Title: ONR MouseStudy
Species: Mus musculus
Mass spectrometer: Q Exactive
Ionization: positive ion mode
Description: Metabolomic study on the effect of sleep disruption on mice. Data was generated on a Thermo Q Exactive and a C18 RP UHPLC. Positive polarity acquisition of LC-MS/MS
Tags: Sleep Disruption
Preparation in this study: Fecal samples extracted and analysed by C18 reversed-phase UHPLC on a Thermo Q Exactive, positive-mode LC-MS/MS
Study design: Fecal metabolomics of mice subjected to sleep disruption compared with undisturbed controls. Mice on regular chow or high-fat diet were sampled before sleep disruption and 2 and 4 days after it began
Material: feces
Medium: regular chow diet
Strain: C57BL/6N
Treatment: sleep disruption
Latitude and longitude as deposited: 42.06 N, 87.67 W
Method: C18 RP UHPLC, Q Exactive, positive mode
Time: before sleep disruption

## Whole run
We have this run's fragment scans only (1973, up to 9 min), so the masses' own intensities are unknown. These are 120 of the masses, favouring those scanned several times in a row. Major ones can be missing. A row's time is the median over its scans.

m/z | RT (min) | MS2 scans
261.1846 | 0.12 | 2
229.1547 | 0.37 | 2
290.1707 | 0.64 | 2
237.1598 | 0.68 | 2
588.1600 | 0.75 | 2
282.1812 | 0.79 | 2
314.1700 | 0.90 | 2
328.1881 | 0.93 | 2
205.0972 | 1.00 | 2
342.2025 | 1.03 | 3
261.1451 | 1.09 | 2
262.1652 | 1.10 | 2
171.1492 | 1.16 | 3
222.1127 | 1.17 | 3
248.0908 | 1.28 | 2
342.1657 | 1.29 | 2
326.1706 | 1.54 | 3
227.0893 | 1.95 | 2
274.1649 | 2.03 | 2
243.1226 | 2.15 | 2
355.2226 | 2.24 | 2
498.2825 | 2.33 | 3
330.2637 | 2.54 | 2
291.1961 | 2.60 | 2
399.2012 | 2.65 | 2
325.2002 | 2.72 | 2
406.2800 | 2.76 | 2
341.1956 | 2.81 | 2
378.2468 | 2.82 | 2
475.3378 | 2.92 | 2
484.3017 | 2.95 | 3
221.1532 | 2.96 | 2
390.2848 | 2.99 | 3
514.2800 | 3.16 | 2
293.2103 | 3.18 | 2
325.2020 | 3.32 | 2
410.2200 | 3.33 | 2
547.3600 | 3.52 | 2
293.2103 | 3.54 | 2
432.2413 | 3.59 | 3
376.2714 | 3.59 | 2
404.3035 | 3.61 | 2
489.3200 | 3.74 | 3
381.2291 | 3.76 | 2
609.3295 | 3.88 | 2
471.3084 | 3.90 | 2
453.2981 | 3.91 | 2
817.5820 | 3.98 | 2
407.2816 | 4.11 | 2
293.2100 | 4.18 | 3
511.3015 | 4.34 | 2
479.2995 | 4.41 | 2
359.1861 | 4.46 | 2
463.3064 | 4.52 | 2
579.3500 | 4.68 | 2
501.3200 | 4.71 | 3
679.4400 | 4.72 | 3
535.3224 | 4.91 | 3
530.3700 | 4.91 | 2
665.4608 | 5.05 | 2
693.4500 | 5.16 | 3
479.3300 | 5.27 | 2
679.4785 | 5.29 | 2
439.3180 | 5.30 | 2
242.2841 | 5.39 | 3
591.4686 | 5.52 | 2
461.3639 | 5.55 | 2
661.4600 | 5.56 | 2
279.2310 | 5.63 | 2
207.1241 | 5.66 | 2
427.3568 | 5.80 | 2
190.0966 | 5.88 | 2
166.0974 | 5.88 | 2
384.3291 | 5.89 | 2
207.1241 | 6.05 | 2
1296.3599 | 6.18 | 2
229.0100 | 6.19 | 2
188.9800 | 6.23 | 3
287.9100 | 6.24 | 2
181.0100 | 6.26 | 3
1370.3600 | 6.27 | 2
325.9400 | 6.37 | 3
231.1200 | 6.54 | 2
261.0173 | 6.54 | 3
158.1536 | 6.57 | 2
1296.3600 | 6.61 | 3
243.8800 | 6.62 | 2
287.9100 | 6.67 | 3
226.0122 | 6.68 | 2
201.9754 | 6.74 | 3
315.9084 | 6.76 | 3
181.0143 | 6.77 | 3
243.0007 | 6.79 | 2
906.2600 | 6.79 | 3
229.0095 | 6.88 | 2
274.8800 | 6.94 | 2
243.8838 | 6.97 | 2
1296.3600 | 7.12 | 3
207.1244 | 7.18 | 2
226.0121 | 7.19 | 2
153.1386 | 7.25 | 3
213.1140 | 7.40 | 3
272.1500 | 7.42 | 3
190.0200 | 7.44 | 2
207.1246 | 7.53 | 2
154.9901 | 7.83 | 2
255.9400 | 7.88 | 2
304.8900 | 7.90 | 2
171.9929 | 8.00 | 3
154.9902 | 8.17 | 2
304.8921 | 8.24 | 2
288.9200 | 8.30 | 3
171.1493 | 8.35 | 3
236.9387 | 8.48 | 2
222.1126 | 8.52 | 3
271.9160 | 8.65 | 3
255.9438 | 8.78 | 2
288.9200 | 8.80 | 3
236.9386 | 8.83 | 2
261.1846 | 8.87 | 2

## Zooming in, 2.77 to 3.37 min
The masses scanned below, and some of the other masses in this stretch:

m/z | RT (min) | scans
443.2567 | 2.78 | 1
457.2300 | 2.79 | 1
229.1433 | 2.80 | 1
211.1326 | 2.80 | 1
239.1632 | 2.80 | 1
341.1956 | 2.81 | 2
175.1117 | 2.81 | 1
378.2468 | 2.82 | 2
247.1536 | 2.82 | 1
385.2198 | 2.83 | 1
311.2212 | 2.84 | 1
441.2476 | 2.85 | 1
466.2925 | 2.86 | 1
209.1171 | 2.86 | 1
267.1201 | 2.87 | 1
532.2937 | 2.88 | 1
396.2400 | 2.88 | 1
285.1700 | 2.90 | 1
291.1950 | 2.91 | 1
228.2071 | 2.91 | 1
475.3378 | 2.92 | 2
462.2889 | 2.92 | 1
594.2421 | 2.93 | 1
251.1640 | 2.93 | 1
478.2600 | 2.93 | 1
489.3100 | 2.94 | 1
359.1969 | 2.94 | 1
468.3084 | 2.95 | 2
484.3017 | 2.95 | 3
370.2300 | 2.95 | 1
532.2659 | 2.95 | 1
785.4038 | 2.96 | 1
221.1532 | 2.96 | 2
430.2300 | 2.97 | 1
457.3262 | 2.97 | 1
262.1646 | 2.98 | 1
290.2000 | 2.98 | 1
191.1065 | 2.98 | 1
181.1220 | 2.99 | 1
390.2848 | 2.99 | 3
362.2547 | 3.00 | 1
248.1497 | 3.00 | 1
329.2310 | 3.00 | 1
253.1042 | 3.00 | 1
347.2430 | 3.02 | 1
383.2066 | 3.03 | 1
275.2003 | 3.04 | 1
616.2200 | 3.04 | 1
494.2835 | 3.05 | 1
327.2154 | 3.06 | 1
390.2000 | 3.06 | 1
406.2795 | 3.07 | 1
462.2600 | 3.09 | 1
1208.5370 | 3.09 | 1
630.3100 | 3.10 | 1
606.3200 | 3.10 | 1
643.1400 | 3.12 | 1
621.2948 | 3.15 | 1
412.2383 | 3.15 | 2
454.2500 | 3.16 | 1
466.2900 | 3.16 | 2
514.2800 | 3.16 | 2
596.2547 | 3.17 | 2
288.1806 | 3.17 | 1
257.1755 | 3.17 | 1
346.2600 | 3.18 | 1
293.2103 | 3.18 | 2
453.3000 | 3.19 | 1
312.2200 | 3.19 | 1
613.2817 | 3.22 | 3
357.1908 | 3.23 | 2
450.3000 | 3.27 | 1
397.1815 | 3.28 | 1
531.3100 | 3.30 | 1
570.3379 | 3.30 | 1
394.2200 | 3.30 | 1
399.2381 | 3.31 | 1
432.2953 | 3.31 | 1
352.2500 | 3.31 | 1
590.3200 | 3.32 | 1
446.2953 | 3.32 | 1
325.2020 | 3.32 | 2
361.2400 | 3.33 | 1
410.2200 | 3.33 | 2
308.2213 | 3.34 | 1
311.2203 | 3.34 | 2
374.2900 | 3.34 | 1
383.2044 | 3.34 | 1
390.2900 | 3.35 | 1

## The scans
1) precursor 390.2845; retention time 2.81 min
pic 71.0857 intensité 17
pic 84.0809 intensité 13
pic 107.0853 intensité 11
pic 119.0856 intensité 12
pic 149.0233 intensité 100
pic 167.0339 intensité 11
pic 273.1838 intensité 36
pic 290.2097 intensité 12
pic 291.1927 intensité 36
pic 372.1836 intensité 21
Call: Tentative composition C20H40NO6+. A better scan would help confirm this.
Peak formulas, by exact mass:
- 290.2097 C18H28NO2+
- 273.1838 C18H25O2+
- 167.0339 C8H7O4+
- 149.0233 C8H5O3+
- 119.0856 C9H11+
- 107.0853 C8H11+
- 84.0809 C5H10N+
- 71.0857 C5H11+

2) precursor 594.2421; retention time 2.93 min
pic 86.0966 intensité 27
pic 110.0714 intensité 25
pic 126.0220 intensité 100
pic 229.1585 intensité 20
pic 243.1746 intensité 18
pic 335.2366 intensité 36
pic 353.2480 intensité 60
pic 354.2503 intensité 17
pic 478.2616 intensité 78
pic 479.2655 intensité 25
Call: C26H44NO10S2+; most likely C26H43NO10S2 as [M+H]+. No structure assigned. Likely class: Steroids and steroid derivatives.
Candidates for C26H43NO10S2 [M+H]+, with the chance of each:
- CC(CCC(=O)NCCS(=O)(=O)O)C1CCC2C3C(OS(=O)(=O)O)CC4CC(=O)CCC4(C)C3CC(O)C12C (in silico) (0.08)
- CC(CCC(=O)NCCS(=O)(=O)O)C1CCC2C3C(O)C=C4CC(OS(=O)(=O)O)CCC4(C)C3CC(O)C12C (0.07)
- CC(CCC(=O)NCCS(=O)(=O)O)C1CCC2C3C(O)CC4CC(=O)CCC4(C)C3CC(OS(=O)(=O)O)C12C (in silico) (0.06)
- other (0.79)
Peak formulas, by exact mass:
- 353.2480 C24H33O2+
- 335.2366 C24H31O+
- 243.1746 C17H23O+
- 229.1585 C16H21O+
- 126.0220 C2H8NO3S+
- 86.0966 C5H12N+

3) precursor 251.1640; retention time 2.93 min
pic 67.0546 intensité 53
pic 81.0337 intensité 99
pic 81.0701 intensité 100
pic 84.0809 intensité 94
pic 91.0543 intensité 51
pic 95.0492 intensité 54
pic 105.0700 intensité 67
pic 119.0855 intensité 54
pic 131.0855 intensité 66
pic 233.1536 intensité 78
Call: Neutral losses: H2O to 233.1536. Low-mass fragments fit 131.0855 C10H11+, 119.0855 C9H11+, 105.0700 C8H9+, 91.0543 C7H7+, 84.0809 C5H10N+, 81.0701 C6H9+, 67.0546 C5H7+.

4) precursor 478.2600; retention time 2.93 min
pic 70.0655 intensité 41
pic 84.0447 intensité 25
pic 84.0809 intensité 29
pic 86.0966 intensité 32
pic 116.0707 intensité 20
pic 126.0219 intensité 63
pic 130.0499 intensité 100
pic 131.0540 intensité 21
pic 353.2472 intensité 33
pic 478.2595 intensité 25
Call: Tentative composition C26H40NO5S+. Possibly formed in the source.
Peak formulas, by exact mass:
- 478.2595 C26H40NO5S+ (precursor)
- 353.2472 C24H33O2+
- 130.0499 C5H8NO3+
- 126.0219 C2H8NO3S+
- 116.0707 C5H10NO2+
- 86.0966 C5H12N+
- 84.0809 C5H10N+
- 84.0447 C4H6NO+
- 70.0655 C4H8N+

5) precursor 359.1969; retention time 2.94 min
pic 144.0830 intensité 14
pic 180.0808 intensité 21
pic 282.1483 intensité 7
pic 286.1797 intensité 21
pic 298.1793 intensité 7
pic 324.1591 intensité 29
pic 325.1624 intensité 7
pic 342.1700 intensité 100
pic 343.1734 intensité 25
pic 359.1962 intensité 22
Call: C20H27N2O4+; most likely C20H26N2O4 as [M+H]+. No structure assigned.
Candidates for C20H26N2O4 [M+H]+, with the chance of each:
- O=C(O)CCCCCCCC1NC(C(=O)O)Cc2c1[nH]c1ccccc21 (in silico) (0.17)
- other (0.83)
Peak formulas, by exact mass:
- 359.1962 C20H27N2O4+ (precursor)
- 342.1700 C20H24NO4+
- 324.1591 C20H22NO3+
- 298.1793 C19H24NO2+
- 286.1797 C18H24NO2+
- 282.1483 C18H20NO2+
- 180.0808 C13H10N+

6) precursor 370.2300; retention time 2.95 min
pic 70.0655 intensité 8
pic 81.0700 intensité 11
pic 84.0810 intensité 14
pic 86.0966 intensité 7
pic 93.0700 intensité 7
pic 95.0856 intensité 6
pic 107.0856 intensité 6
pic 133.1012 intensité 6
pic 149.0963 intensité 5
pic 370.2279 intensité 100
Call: Low-mass fragments fit 107.0856 C8H11+, 95.0856 C7H11+, 93.0700 C7H9+, 86.0966 C5H12N+, 84.0810 C5H10N+, 81.0700 C6H9+, 70.0655 C4H8N+.

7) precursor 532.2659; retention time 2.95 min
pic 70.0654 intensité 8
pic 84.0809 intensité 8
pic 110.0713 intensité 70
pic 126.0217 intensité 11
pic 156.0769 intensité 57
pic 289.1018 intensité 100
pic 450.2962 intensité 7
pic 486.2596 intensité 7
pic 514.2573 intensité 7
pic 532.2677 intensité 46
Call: Formula candidates: C27H38N3O8+ 0.44; C28H42N3O3S2+ 0.21. Low-mass fragments fit 84.0809 C5H10N+, 70.0654 C4H8N+.

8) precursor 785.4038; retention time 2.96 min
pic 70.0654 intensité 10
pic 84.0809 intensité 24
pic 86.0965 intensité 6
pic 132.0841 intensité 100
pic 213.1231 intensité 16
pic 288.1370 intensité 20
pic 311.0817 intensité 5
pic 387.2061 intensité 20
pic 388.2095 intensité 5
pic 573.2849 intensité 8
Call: C38H57N8O8S+; most likely C38H56N8O8S as [M+H]+. No structure assigned.
Candidates for C38H56N8O8S [M+H]+, with the chance of each:
- CSCCC(C(=O)NC(CCC(N)=O)C(=O)NC(C(=O)NC(Cc1c[nH]c2ccccc12)C(=O)N1CCCC1C(=O)N1CCCC1C(=O)O)C(C)C)N(C)C (in silico) (0.10)
- other (0.90)
Peak formulas, by exact mass:
- 132.0841 C6H14NS+
- 86.0965 C5H12N+
- 84.0809 C5H10N+
- 70.0654 C4H8N+

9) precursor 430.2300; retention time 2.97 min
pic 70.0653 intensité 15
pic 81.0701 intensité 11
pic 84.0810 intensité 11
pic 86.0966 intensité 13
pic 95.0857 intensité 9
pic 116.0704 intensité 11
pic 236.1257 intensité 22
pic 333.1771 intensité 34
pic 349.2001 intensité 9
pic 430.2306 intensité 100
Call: Formula candidates: C17H36NO11+ 0.42. Low-mass fragments fit 116.0704 C5H10NO2+, 95.0857 C7H11+, 86.0966 C5H12N+, 84.0810 C5H10N+, 81.0701 C6H9+, 70.0653 C4H8N+.

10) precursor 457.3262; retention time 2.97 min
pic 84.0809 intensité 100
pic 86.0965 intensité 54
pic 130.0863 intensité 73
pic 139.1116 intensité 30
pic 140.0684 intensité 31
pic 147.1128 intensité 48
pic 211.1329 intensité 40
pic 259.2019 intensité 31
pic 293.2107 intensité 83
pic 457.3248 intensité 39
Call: Tentative composition C24H45N2O6+.
Peak formulas, by exact mass:
- 457.3248 C24H45N2O6+ (precursor)
- 293.2107 C18H29O3+
- 259.2019 C13H27N2O3+
- 211.1329 C12H19O3+
- 147.1128 C6H15N2O2+
- 139.1116 C9H15O+
- 130.0863 C6H12NO2+
- 86.0965 C5H12N+
- 84.0809 C5H10N+

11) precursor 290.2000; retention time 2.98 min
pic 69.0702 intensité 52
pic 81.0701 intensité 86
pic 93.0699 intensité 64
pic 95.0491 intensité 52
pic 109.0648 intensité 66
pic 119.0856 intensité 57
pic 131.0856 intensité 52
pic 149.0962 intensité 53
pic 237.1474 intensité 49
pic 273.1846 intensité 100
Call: Low-mass fragments fit 81.0701 C6H9+, 69.0702 C5H9+.

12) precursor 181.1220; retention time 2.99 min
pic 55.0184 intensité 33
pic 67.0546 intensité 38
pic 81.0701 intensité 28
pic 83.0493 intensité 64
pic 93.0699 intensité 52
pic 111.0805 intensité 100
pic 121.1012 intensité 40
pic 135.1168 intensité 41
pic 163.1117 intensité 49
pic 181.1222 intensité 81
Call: Ion formula C11H17O2+; adduct and structure open.
Peak formulas, by exact mass:
- 181.1222 C11H17O2+ (precursor)
- 163.1117 C11H15O+
- 135.1168 C10H15+
- 111.0805 C7H11O+
- 93.0699 C7H9+
- 83.0493 C5H7O+
- 81.0701 C6H9+
- 67.0546 C5H7+
- 55.0184 C3H3O+

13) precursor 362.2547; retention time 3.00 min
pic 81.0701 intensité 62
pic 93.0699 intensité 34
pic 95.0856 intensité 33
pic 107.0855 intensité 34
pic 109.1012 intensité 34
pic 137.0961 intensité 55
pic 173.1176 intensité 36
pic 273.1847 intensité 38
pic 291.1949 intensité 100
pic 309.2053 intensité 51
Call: C18H36NO6+; most likely C18H32O6 as [M+NH4]+. No structure assigned.
Candidates for C18H32O6 [M+NH4]+, with the chance of each:
- delta14-10-PhytoF, CCC(O)C=CC1OC(C(O)CCCCCCCC(=O)O)CC1O (0.13)
- delta14-9-PhytoF, CCC(O)C=CC(O)C1CC(O)C(CCCCCCCC(=O)O)O1 (0.09)
- delta10-13-PhytoF, CCC1OC(C(O)C=CC(O)CCCCCCCC(=O)O)CC1O (0.04)
- FA 18:2+4O, CCC(O)C1CC(O)C(C=CC(O)CCCCCCCC(=O)O)O1 (0.04)
- other (0.70)
Peak formulas, by exact mass:
- 309.2053 C18H29O4+
- 291.1949 C18H27O3+
- 273.1847 C18H25O2+
- 173.1176 C9H17O3+
- 137.0961 C9H13O+
- 109.1012 C8H13+
- 107.0855 C8H11+
- 95.0856 C7H11+
- 93.0699 C7H9+
- 81.0701 C6H9+

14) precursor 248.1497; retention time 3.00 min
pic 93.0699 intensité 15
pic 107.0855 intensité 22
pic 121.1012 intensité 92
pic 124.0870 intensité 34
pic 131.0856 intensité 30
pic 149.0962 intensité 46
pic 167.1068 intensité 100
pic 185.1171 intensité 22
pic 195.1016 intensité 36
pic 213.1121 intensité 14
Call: Ion formula C11H22NO5+; adduct and structure open.
Peak formulas, by exact mass:
- 213.1121 C11H17O4+
- 195.1016 C11H15O3+
- 185.1171 C10H17O3+
- 167.1068 C10H15O2+
- 149.0962 C10H13O+
- 131.0856 C10H11+
- 107.0855 C8H11+
- 93.0699 C7H9+

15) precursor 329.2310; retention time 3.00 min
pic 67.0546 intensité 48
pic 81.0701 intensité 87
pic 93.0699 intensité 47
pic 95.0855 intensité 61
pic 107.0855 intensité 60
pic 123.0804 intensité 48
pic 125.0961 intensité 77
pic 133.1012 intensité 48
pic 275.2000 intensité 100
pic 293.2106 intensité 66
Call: Neutral losses: 2 H2O to 293.2106, 3 H2O to 275.2000. Low-mass fragments fit 107.0855 C8H11+, 95.0855 C7H11+, 93.0699 C7H9+, 81.0701 C6H9+, 67.0546 C5H7+.

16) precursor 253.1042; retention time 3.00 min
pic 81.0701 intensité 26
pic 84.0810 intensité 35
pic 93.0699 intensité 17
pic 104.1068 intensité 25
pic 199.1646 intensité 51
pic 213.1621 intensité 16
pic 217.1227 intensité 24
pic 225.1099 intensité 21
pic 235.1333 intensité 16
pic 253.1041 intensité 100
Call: Neutral losses: CO to 225.1099. Low-mass fragments fit 104.1068 C5H14NO+, 93.0699 C7H9+, 84.0810 C5H10N+, 81.0701 C6H9+.

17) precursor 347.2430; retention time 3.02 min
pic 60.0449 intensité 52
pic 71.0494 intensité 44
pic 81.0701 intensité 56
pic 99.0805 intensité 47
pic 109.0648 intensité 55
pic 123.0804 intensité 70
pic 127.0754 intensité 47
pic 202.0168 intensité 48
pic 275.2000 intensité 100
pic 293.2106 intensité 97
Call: Tentatively the lipid FA 18:1;O4 (C18H34O6, [M+H]+).
Peak formulas, by exact mass:
- 293.2106 C18H29O3+
- 275.2000 C18H27O2+
- 127.0754 C7H11O2+
- 123.0804 C8H11O+
- 109.0648 C7H9O+
- 99.0805 C6H11O+
- 81.0701 C6H9+
- 71.0494 C4H7O+

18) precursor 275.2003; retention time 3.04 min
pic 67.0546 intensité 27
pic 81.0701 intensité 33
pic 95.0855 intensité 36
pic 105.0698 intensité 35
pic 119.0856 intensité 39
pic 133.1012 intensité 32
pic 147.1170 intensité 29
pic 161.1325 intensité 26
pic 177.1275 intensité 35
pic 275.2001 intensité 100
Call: Low-mass fragments fit 161.1325 C12H17+, 147.1170 C11H15+, 119.0856 C9H11+, 105.0698 C8H9+, 95.0855 C7H11+, 81.0701 C6H9+, 67.0546 C5H7+.

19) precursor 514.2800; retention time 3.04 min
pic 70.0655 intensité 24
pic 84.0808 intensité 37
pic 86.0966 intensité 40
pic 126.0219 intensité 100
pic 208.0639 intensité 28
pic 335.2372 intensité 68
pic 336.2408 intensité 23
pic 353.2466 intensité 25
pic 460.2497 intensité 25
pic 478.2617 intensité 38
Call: C26H44NO7S+; most likely C26H43NO7S as [M+H]+. No structure assigned. Likely class: Steroids and steroid derivatives.
Candidates for C26H43NO7S [M+H]+, with the chance of each:
- CC(CCC(=O)NCCS(=O)(=O)O)C1CCC2C3C(=O)C(O)C4CC(O)CCC4(C)C3CCC12C (in silico) (0.06)
- 7-oxo-taurodeoxycholate, CC(CCC(=O)NCCS(=O)(=O)O)C1CCC2C3C(=O)CC4CC(O)CCC4(C)C3CC(O)C12C (0.06)
- other (0.88)
Peak formulas, by exact mass:
- 478.2617 C26H40NO5S+
- 460.2497 C26H38NO4S+
- 353.2466 C24H33O2+
- 335.2372 C24H31O+
- 208.0639 C7H14NO4S+
- 126.0219 C2H8NO3S+
- 86.0966 C5H12N+
- 84.0808 C5H10N+
- 70.0655 C4H8N+

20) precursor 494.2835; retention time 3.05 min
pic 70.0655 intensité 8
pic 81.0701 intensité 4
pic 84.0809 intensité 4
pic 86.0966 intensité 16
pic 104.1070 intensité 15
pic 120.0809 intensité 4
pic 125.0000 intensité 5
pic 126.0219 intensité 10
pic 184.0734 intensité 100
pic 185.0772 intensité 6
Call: Tentative composition C23H45NO8P+. A better scan would help confirm this.
Peak formulas, by exact mass:
- 184.0734 C5H15NO4P+
- 125.0000 C2H6O4P+
- 104.1070 C5H14NO+
- 86.0966 C5H12N+
- 70.0655 C4H8N+

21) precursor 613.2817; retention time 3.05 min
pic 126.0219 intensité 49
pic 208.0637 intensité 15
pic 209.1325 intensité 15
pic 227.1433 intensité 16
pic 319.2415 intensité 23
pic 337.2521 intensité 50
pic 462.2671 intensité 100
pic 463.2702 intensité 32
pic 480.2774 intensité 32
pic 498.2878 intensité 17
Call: Tentatively 3-Sulfocholyltaurine, CC(CCC(=O)NCCS(=O)(=O)O)C1CCC2C3C(O)CC4CC(OS(=O)(=O)O)CCC4(C)C3CC(O)C12C or a related isomer (C26H45NO10S2, [M+NH4]+). Likely class: Steroids and steroid derivatives.
Candidates for C26H45NO10S2 [M+NH4]+, with the chance of each:
- 3-Sulfocholyltaurine, CC(CCC(=O)NCCS(=O)(=O)O)C1CCC2C3C(O)CC4CC(OS(=O)(=O)O)CCC4(C)C3CC(O)C12C (0.28)
- CC(CCC(=O)NCCS(=O)(=O)O)C1CCC2C3C(OS(=O)(=O)O)CC4CC(O)CCC4(C)C3CC(O)C12C (0.14)
- CC(CCC(=O)NCCS(=O)(=O)O)C1CCC2C3C(O)CC4CC(O)CCC4(C)C3CC(OS(=O)(=O)O)C12C (in silico) (0.03)
- other (0.55)
Peak formulas, by exact mass:
- 480.2774 C22H42NO10+
- 462.2671 C22H40NO9+
- 227.1433 C16H19O+
- 208.0637 C7H14NO4S+
- 126.0219 C2H8NO3S+

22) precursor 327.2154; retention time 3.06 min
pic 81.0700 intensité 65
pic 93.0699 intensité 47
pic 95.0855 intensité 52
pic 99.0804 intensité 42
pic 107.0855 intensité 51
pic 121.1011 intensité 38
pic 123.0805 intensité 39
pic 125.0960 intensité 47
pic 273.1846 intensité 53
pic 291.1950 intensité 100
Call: Appears at about the same time as scan 13, and the two masses fit one molecule, C18H32O6, as [M+NH4]+ there and [M+H-H2O]+ here. The ion is then C18H31O5+.
Peak formulas, by exact mass:
- 291.1950 C18H27O3+
- 273.1846 C18H25O2+
- 125.0960 C8H13O+
- 123.0805 C8H11O+
- 107.0855 C8H11+
- 99.0804 C6H11O+
- 95.0855 C7H11+
- 93.0699 C7H9+
- 81.0700 C6H9+

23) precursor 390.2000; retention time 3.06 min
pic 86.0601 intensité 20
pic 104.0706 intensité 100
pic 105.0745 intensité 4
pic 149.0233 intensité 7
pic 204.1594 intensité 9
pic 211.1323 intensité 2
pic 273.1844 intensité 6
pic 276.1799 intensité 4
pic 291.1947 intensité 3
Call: Low-mass fragments fit 104.0706 C4H10NO2+, 86.0601 C4H8NO+.

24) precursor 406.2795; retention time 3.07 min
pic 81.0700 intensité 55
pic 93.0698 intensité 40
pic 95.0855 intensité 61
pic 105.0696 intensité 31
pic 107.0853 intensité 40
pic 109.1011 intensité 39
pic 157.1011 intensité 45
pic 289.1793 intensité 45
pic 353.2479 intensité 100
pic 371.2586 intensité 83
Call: Low-mass fragments fit 157.1011 C12H13+, 109.1011 C8H13+, 107.0853 C8H11+, 105.0696 C8H9+, 95.0855 C7H11+, 93.0698 C7H9+, 81.0700 C6H9+.

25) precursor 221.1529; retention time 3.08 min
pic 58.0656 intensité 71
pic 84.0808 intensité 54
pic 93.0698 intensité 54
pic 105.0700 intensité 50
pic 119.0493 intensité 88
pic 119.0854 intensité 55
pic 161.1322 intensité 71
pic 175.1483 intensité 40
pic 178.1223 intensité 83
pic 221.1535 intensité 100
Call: Neutral losses: CH2O2 to 175.1483, C2H4O2 to 161.1322. Low-mass fragments fit 161.1322 C12H17+, 119.0854 C9H11+, 105.0700 C8H9+, 93.0698 C7H9+, 84.0808 C5H10N+, 58.0656 C3H8N+.

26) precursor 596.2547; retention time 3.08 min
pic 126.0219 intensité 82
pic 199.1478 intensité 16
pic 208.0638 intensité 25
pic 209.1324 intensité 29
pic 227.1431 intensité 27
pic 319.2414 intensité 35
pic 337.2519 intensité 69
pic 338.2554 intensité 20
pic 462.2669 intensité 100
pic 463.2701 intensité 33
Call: Tentatively 3-Sulfocholyltaurine, CC(CCC(=O)NCCS(=O)(=O)O)C1CCC2C3C(O)CC4CC(OS(=O)(=O)O)CCC4(C)C3CC(O)C12C or a related isomer (C26H45NO10S2, [M+H]+). Likely class: Steroids and steroid derivatives.
Candidates for C26H45NO10S2 [M+H]+, with the chance of each:
- 3-Sulfocholyltaurine, CC(CCC(=O)NCCS(=O)(=O)O)C1CCC2C3C(O)CC4CC(OS(=O)(=O)O)CCC4(C)C3CC(O)C12C (0.40)
- CC(CCC(=O)NCCS(=O)(=O)O)C1CCC2C3C(OS(=O)(=O)O)CC4CC(O)CCC4(C)C3CC(O)C12C (0.13)
- CC(CCC(=O)NCCS(=O)(=O)O)C1CCC2C3C(OS(=O)(=O)O)C(O)C4CC(O)CCC4(C)C3CCC12C (0.06)
- other (0.41)
Peak formulas, by exact mass:
- 462.2669 C22H40NO9+
- 337.2519 C24H33O+
- 319.2414 C24H31+
- 227.1431 C16H19O+
- 209.1324 C16H17+
- 208.0638 C7H14NO4S+
- 199.1478 C15H19+
- 126.0219 C2H8NO3S+

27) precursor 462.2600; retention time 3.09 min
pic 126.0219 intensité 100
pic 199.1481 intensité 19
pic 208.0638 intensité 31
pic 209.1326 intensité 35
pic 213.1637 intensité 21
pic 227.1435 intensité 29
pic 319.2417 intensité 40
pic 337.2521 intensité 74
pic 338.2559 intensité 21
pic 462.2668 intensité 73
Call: Formula candidates: C22H41NO7P+ 0.18.

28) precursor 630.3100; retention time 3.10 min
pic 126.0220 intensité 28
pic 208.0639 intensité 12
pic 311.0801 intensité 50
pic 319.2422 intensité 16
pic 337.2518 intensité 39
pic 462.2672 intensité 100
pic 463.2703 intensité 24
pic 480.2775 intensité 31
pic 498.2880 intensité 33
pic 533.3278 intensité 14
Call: Tentative composition C26H52N3O10S2+. Another ion of the same compound would help confirm this.
Peak formulas, by exact mass:
- 533.3278 C26H49N2O7S+
- 480.2775 C22H42NO10+
- 462.2672 C22H40NO9+
- 208.0639 C7H14NO4S+
- 126.0220 C2H8NO3S+

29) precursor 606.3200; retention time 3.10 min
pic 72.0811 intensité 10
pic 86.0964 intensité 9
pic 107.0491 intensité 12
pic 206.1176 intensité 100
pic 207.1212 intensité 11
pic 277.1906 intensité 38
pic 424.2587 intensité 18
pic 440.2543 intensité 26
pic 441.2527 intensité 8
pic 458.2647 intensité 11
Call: Low-mass fragments fit 86.0964 C5H12N+, 72.0811 C4H10N+.

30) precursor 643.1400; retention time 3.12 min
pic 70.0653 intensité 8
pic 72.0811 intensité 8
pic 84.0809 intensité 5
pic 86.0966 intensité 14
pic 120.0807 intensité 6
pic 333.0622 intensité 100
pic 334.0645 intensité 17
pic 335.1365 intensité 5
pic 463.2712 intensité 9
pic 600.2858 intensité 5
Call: Tentatively Sulfadimethoxine, COc1cc(NS(=O)(=O)c2ccc(N)cc2)nc(OC)n1 (C12H14N4O4S, [2M+Na]+). Another ion of the same compound would help confirm this.
Peak formulas, by exact mass:
- 120.0807 C8H10N+
- 86.0966 C5H12N+
- 84.0809 C5H10N+
- 72.0811 C4H10N+
- 70.0653 C4H8N+

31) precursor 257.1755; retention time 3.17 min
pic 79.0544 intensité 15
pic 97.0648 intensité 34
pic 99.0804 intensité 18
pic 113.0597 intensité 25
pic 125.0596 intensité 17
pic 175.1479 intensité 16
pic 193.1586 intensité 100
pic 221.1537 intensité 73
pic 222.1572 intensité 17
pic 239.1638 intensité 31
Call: C14H25O4+; most likely C14H24O4 as [M+H]+. No structure assigned.
Peak formulas, by exact mass:
- 239.1638 C14H23O3+
- 221.1537 C14H21O2+
- 193.1586 C13H21O+
- 175.1479 C13H19+
- 125.0596 C7H9O2+
- 113.0597 C6H9O2+
- 99.0804 C6H11O+
- 97.0648 C6H9O+
- 79.0544 C6H7+

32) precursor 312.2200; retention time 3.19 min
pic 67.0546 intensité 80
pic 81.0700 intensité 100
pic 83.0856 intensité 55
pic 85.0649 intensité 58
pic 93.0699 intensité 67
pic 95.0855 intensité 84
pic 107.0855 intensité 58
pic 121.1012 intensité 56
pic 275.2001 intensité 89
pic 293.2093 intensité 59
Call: Low-mass fragments fit 107.0855 C8H11+, 95.0855 C7H11+, 93.0699 C7H9+, 83.0856 C6H11+, 81.0700 C6H9+, 67.0546 C5H7+.

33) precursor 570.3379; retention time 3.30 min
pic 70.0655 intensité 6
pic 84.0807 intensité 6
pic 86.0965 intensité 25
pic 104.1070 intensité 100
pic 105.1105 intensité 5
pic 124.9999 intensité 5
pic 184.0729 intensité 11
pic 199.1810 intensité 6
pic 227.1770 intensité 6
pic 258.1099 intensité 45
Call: Formula candidates: C31H49NNaO7+ 0.08. Low-mass fragments fit 104.1070 C5H14NO+, 86.0965 C5H12N+, 84.0807 C5H10N+, 70.0655 C4H8N+.

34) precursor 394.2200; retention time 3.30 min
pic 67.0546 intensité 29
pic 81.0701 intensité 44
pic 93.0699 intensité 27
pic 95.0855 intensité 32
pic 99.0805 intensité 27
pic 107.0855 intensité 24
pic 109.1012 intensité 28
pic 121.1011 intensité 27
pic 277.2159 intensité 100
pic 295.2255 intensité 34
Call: Tentatively Bisphenol A bis(2,3-dihydroxypropyl) ether, CC(C)(c1ccc(OCC(O)CO)cc1)c1ccc(OCC(O)CO)cc1 (C21H28O6, [M+NH4]+). A better scan would help confirm this.
Candidates for C21H28O6 [M+NH4]+, with the chance of each:
- Bisphenol A bis(2,3-dihydroxypropyl) ether, CC(C)(c1ccc(OCC(O)CO)cc1)c1ccc(OCC(O)CO)cc1 (0.54)
- other (0.46)
Peak formulas, by exact mass:
- 295.2255 C18H31O3+
- 277.2159 C18H29O2+
- 109.1012 C8H13+
- 107.0855 C8H11+
- 99.0805 C6H11O+
- 95.0855 C7H11+
- 93.0699 C7H9+
- 81.0701 C6H9+
- 67.0546 C5H7+

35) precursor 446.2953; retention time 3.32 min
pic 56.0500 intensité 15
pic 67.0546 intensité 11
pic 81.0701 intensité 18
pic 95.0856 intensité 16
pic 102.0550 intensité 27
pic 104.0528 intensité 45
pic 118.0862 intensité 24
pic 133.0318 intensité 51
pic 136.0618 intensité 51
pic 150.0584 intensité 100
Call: C23H44NO5S+; most likely C23H43NO5S as [M+H]+. No structure assigned. Likely class: Carboxylic acids and derivatives.
Peak formulas, by exact mass:
- 150.0584 C5H12NO2S+
- 133.0318 C5H9O2S+
- 118.0862 C5H12NO2+
- 104.0528 C4H10NS+
- 102.0550 C4H8NO2+
- 95.0856 C7H11+
- 81.0701 C6H9+
- 67.0546 C5H7+
- 56.0500 C3H6N+

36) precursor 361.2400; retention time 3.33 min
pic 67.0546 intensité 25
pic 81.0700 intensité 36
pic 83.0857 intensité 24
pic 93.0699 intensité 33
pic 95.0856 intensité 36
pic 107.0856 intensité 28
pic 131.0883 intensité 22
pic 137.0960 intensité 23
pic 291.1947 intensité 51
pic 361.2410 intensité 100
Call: Low-mass fragments fit 107.0856 C8H11+, 95.0856 C7H11+, 93.0699 C7H9+, 83.0857 C6H11+, 81.0700 C6H9+, 67.0546 C5H7+.

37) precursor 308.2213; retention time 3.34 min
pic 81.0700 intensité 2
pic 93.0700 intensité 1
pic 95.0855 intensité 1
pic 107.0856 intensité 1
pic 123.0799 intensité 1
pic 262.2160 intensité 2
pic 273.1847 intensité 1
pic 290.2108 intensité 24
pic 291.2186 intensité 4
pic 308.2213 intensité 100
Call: Ion formula C18H30NO3+; adduct and structure open.
Peak formulas, by exact mass:
- 308.2213 C18H30NO3+ (precursor)
- 291.2186 C18H29NO2+•
- 290.2108 C18H28NO2+
- 273.1847 C18H25O2+
- 262.2160 C17H28NO+
- 107.0856 C8H11+
- 95.0855 C7H11+
- 93.0700 C7H9+
- 81.0700 C6H9+

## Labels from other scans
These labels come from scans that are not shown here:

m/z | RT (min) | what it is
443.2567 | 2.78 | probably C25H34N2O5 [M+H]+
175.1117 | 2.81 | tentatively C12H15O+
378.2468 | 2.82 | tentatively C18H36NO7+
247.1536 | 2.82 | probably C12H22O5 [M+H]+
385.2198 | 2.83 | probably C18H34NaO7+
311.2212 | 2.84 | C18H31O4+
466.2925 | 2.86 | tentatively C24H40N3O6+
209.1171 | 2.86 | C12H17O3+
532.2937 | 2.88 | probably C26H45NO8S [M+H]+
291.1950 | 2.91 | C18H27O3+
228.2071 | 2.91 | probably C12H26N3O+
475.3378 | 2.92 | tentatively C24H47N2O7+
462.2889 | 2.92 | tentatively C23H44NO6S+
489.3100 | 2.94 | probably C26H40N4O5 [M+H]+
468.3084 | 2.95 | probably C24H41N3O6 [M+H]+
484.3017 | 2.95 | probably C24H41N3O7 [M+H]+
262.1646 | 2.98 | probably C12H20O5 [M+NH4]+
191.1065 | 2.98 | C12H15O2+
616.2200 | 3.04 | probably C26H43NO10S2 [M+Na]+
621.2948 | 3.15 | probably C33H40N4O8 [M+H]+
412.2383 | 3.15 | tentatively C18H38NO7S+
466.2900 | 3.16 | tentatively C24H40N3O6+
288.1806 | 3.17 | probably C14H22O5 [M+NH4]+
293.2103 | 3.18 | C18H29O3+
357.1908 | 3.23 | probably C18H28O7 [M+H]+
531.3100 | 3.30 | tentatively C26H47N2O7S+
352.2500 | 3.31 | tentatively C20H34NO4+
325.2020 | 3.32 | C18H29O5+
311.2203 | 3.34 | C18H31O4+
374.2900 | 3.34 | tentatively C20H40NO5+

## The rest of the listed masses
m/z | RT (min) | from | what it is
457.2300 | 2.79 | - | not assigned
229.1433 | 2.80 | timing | probably [M+H-H2O]+ of the molecule that gives 247.1536 (C12H22O5)
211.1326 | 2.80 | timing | probably [M+H-2H2O]+ of the molecule that gives 247.1536 (C12H22O5)
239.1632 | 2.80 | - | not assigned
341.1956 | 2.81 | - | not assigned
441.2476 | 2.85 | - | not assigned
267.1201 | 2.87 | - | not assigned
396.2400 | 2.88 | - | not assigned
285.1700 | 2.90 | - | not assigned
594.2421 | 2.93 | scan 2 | probably C26H43NO10S2 [M+H]+
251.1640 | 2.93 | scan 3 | not assigned
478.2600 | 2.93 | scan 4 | tentatively C26H40NO5S+
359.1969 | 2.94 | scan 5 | probably C20H26N2O4 [M+H]+
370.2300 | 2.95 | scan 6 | not assigned
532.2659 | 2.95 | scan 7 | not assigned
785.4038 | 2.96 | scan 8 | probably C38H56N8O8S [M+H]+
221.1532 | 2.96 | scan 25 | not assigned
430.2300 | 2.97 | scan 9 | not assigned
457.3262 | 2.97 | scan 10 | tentatively C24H45N2O6+
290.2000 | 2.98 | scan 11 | not assigned
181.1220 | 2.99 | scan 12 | C11H17O2+
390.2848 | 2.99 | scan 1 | tentatively C20H40NO6+
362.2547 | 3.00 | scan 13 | probably C18H32O6 [M+NH4]+
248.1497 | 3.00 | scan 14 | C11H22NO5+
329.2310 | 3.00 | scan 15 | not assigned
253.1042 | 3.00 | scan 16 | not assigned
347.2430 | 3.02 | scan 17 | tentatively FA 18:1;O4, C18H34O6 [M+H]+
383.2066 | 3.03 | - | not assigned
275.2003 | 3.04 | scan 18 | not assigned
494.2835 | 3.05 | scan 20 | tentatively C23H45NO8P+
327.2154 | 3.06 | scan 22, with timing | probably [M+H-H2O]+ of the molecule that gives 362.2547 (C18H32O6)
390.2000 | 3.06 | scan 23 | not assigned
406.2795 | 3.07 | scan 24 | not assigned
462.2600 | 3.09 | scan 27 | not assigned
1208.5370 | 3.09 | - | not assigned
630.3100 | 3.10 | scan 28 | tentatively C26H52N3O10S2+
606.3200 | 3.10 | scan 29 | not assigned
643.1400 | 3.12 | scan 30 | tentatively Sulfadimethoxine, C12H14N4O4S [2M+Na]+, often an added standard
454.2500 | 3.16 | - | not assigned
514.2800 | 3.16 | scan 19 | probably C26H43NO7S [M+H]+
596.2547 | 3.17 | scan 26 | tentatively 3-Sulfocholyltaurine or an isomer, C26H45NO10S2 [M+H]+
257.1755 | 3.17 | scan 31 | probably C14H24O4 [M+H]+
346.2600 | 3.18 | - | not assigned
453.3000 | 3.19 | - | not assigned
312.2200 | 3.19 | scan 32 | not assigned
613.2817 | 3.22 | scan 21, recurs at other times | tentatively 3-Sulfocholyltaurine or an isomer, C26H45NO10S2 [M+NH4]+ (perhaps background, or a peak's tail)
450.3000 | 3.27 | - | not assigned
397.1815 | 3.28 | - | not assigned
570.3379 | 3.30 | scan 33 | not assigned
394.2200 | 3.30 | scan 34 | tentatively Bisphenol A bis(2,3-dihydroxypropyl) ether, C21H28O6 [M+NH4]+, usually a lab contaminant
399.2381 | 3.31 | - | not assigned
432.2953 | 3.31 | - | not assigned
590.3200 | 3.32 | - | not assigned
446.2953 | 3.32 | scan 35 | probably C23H43NO5S [M+H]+
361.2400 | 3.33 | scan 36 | not assigned
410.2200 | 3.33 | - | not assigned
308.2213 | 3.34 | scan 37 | C18H30NO3+
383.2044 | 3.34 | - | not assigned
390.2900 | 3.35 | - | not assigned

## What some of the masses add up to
- At 2.82 min, 3 masses probably come from one molecule, C12H22O5: 247.1536 [M+H]+, 229.1433 [M+H-H2O]+ and 211.1326 [M+H-2H2O]+.
- At 3.00 min, 2 masses probably come from one molecule, C18H32O6: 362.2547 [M+NH4]+ and 327.2154 [M+H-H2O]+.